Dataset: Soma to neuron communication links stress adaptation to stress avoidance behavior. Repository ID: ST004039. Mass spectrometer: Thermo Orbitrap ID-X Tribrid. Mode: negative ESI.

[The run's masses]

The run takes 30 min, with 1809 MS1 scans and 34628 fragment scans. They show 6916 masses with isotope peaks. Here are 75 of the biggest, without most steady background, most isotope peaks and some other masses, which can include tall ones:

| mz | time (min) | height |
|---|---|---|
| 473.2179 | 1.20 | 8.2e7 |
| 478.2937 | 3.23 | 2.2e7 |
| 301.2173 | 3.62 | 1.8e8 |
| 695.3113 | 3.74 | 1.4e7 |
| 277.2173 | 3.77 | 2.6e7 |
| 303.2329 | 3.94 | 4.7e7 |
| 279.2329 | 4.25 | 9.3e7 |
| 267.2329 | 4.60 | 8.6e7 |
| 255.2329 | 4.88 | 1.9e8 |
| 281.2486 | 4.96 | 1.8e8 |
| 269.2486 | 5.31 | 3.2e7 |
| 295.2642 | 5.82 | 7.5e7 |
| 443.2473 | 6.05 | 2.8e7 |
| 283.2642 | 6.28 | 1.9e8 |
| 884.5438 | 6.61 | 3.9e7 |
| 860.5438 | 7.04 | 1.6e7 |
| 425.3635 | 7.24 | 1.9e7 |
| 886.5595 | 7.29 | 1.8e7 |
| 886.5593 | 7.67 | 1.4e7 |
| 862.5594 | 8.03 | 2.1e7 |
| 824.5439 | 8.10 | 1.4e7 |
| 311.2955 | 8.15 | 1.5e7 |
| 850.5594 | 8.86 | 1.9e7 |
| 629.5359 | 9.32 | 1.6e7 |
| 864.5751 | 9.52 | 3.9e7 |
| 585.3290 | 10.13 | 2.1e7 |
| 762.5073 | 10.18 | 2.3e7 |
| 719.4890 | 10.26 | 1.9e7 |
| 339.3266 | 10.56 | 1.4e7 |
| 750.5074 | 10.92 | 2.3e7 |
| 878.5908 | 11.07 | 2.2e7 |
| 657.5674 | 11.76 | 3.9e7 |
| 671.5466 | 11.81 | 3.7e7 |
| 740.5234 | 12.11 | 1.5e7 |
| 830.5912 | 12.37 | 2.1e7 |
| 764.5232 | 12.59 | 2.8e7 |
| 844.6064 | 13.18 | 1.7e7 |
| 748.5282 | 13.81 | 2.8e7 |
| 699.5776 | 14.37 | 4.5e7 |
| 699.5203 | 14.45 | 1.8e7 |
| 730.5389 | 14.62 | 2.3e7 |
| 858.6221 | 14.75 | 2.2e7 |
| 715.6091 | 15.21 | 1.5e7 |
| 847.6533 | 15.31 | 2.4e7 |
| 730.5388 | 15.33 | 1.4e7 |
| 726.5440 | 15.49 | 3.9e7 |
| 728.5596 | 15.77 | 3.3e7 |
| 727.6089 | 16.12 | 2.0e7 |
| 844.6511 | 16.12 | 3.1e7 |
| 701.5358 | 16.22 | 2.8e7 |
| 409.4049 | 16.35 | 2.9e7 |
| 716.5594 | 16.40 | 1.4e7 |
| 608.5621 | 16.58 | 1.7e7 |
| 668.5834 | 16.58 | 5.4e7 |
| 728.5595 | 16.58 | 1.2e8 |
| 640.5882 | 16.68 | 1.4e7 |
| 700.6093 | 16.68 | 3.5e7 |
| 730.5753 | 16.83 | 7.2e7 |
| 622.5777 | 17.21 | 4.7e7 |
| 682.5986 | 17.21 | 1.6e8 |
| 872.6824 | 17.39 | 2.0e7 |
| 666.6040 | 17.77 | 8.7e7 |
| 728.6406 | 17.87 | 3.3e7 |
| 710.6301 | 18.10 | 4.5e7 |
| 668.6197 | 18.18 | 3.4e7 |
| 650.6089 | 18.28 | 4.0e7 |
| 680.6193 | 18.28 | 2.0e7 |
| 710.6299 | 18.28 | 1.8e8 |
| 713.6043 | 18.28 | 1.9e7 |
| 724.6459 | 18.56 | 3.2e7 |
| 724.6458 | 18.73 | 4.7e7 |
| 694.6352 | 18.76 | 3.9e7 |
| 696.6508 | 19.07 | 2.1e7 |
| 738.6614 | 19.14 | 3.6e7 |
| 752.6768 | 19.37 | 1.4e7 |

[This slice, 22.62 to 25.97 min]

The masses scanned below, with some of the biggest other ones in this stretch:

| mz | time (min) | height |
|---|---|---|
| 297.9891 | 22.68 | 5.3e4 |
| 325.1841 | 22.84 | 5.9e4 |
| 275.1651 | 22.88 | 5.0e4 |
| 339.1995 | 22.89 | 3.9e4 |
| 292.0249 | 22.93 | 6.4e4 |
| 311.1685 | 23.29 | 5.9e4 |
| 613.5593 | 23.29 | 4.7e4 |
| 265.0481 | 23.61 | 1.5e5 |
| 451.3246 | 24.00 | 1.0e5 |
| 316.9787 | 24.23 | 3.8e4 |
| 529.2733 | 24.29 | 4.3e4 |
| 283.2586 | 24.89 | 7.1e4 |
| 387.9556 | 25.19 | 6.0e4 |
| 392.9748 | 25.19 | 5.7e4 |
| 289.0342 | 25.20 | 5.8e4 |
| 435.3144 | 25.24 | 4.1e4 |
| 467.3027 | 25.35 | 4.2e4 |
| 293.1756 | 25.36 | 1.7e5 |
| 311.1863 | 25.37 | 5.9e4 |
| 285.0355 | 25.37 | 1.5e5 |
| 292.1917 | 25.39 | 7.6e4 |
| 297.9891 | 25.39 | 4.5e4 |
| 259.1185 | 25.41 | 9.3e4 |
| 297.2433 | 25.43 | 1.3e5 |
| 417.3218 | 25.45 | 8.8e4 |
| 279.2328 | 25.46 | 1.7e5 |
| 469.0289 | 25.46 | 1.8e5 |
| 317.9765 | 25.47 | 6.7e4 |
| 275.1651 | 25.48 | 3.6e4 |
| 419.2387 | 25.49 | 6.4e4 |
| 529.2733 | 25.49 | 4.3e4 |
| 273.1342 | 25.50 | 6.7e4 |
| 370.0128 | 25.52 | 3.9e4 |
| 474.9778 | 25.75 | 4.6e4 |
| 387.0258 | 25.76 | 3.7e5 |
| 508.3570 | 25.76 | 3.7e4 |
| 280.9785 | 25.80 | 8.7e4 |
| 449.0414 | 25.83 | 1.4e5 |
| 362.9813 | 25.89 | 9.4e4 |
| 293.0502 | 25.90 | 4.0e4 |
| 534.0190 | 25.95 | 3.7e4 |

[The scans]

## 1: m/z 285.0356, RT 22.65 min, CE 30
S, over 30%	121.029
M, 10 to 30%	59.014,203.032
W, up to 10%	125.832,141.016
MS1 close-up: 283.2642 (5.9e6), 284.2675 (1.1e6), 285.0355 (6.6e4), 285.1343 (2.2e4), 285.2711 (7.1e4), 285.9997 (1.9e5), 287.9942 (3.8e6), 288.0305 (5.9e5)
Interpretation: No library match. Formula candidates: C10H9N2O8- 0.19. The spectrum may be mixed.

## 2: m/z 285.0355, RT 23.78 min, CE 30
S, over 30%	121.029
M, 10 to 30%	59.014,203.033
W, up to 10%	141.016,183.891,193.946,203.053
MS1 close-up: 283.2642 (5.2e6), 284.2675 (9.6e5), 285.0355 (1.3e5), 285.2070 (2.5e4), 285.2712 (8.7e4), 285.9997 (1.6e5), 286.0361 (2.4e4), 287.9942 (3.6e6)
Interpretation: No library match. Formula candidates: C12H14O4PS- 0.13. The spectrum may be mixed.

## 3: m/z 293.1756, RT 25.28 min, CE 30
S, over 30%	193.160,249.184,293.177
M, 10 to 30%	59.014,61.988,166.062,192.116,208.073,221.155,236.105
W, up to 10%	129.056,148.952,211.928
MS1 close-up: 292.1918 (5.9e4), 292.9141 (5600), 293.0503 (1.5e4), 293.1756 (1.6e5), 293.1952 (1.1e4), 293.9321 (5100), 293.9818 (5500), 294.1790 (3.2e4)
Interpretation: The ion is C17H25O4-. This scan alone may not settle the call.
Peak formulas, by exact mass:
  m/z 293.177 C17H25O4- precursor
  m/z 236.105 C13H16O4-•
  m/z 221.155 C14H21O2-
  m/z 193.160 C13H21O-
  m/z 192.116 C12H16O2-•
  m/z 129.056 C6H9O3-
  m/z 59.014 C2H3O2-

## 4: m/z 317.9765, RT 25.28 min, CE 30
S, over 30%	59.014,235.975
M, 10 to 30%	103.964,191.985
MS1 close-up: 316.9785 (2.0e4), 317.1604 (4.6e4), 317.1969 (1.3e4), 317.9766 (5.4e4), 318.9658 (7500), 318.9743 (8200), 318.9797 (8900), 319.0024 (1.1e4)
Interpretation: Probably not a sample metabolite as such: salt cluster ion, C6H11NO8PNaK-. This scan alone may not settle the call.

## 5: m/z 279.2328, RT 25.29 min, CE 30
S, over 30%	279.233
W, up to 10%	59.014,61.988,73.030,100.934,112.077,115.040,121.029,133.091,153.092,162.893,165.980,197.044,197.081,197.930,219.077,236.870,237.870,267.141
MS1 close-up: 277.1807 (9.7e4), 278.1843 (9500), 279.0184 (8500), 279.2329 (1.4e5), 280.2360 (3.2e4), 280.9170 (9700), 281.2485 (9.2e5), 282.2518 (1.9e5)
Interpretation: The ion is C18H31O2-.

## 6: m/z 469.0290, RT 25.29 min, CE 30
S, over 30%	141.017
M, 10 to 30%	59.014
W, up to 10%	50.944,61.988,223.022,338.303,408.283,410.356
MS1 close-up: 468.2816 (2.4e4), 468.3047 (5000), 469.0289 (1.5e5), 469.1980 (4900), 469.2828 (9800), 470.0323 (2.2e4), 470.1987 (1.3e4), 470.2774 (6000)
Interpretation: Probably not a sample metabolite as such: salt cluster ion, C12H18O12Na5-.

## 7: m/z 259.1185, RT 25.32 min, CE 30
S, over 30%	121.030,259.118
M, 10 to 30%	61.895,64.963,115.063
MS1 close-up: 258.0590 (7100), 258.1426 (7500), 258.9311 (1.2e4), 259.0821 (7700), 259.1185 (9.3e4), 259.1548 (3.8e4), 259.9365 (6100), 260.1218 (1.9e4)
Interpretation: Best ion formula, uncertain: C12H19O6-.
Peak formulas, by exact mass:
  m/z 259.118 C12H19O6- precursor
  m/z 121.030 C7H5O2-

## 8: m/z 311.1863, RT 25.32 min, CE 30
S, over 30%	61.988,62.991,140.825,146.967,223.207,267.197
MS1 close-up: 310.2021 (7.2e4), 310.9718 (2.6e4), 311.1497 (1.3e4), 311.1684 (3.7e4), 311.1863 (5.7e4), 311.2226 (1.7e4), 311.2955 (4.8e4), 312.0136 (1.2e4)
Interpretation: Best ion formula, uncertain: C17H27O5-. This scan alone may not settle the call. The spectrum may be mixed.

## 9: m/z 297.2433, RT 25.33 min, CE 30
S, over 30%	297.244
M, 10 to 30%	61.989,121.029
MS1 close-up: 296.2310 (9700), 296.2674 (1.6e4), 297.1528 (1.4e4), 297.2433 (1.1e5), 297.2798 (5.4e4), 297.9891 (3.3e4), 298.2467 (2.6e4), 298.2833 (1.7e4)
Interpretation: Best ion formula, uncertain: C18H33O3-. This scan alone may not settle the call. The spectrum may be mixed.

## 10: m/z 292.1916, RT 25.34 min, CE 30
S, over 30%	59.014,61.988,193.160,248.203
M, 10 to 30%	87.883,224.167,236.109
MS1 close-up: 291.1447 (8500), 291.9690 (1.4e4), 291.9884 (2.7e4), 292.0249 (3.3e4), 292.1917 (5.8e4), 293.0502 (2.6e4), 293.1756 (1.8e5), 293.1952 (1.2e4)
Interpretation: Best ion formula, uncertain: C17H26NO3-. This ion alone may not settle the call. The spectrum may be mixed.
Peak formulas, by exact mass:
  m/z 193.160 C13H21O-
  m/z 59.014 C2H3O2-

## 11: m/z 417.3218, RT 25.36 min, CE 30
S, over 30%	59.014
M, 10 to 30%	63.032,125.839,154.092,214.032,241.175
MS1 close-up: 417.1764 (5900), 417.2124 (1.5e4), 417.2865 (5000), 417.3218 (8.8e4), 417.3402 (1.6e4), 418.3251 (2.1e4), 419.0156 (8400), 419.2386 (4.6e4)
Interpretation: Best ion formula, uncertain: C23H45O6-.
Peak formulas, by exact mass:
  m/z 59.014 C2H3O2-

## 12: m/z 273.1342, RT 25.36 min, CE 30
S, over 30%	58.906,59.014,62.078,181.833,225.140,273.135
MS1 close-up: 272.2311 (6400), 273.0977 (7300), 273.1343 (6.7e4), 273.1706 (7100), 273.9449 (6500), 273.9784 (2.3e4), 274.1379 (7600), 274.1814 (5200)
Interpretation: Best ion formula, uncertain: C13H21O6-. Much of the strong signal is not assigned to this ion.

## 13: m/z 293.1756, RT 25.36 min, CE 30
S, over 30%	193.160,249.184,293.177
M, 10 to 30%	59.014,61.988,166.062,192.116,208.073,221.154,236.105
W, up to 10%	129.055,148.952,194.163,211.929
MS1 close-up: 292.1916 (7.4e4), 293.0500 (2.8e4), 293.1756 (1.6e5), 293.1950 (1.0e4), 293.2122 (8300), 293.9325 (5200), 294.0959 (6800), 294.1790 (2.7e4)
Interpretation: The ion is C17H25O4-. This scan alone may not settle the call.
Peak formulas, by exact mass:
  m/z 293.177 C17H25O4- precursor
  m/z 236.105 C13H16O4-•
  m/z 221.154 C14H21O2-
  m/z 193.160 C13H21O-
  m/z 192.116 C12H16O2-•
  m/z 129.055 C6H9O3-
  m/z 59.014 C2H3O2-

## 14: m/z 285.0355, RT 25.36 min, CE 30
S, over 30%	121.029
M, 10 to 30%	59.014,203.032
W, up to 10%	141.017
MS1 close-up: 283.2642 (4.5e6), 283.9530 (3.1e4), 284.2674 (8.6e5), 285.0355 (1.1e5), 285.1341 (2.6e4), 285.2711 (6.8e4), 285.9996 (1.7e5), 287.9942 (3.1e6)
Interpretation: Best ion formula, uncertain: C22H5O-. Possibly formed in the source. The spectrum may be mixed.

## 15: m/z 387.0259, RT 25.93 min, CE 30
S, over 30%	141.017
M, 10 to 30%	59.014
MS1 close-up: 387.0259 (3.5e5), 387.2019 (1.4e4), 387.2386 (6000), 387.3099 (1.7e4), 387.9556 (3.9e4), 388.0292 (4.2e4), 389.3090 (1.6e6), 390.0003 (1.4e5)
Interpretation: Probably not a sample metabolite as such: salt cluster ion, C10H15O10Na4-.

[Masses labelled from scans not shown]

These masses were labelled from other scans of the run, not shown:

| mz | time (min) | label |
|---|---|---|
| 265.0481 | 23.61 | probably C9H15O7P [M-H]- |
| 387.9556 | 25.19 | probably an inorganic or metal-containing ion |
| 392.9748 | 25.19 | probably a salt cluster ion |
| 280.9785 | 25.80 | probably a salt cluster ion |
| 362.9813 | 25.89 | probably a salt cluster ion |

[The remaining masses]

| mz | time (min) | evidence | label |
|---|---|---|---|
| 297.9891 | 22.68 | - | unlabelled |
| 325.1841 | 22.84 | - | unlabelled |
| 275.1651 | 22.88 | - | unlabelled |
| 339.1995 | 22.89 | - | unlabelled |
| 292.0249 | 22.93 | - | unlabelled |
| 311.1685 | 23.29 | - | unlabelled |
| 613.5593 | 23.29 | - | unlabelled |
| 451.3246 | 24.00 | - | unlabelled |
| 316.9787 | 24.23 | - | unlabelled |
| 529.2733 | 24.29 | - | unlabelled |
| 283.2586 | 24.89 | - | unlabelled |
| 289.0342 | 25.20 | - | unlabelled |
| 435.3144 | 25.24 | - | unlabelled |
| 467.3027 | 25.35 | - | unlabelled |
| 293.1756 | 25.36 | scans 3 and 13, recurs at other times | probably C17H25O4- (perhaps background, or a peak's tail) |
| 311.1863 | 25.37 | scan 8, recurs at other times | tentatively C17H27O5- (the spectrum may be mixed) (perhaps background, or a peak's tail) |
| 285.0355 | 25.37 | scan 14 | tentatively C22H5O- (the spectrum may be mixed) |
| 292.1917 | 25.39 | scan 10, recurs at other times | tentatively C17H26NO3- (the spectrum may be mixed) (perhaps background, or a peak's tail) |
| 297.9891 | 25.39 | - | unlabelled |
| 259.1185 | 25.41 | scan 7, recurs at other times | tentatively C12H19O6- (perhaps background, or a peak's tail) |
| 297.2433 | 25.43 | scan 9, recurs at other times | tentatively C18H33O3- (the spectrum may be mixed) (perhaps background, or a peak's tail) |
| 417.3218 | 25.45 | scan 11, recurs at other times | tentatively C23H45O6- (perhaps background, or a peak's tail) |
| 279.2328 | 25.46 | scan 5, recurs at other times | probably C18H31O2- (perhaps background, or a peak's tail) |
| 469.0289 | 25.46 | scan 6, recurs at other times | probably a salt cluster ion (perhaps background, or a peak's tail) |
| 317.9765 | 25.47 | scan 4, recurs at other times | probably a salt cluster ion (perhaps background, or a peak's tail) |
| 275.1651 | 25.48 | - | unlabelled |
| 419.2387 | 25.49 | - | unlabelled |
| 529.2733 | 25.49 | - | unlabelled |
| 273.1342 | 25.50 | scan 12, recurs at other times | tentatively C13H21O6- (the spectrum may be mixed) (perhaps background, or a peak's tail) |
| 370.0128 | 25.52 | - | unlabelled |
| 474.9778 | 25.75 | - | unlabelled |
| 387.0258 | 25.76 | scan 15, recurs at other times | probably a salt cluster ion (perhaps background, or a peak's tail) |
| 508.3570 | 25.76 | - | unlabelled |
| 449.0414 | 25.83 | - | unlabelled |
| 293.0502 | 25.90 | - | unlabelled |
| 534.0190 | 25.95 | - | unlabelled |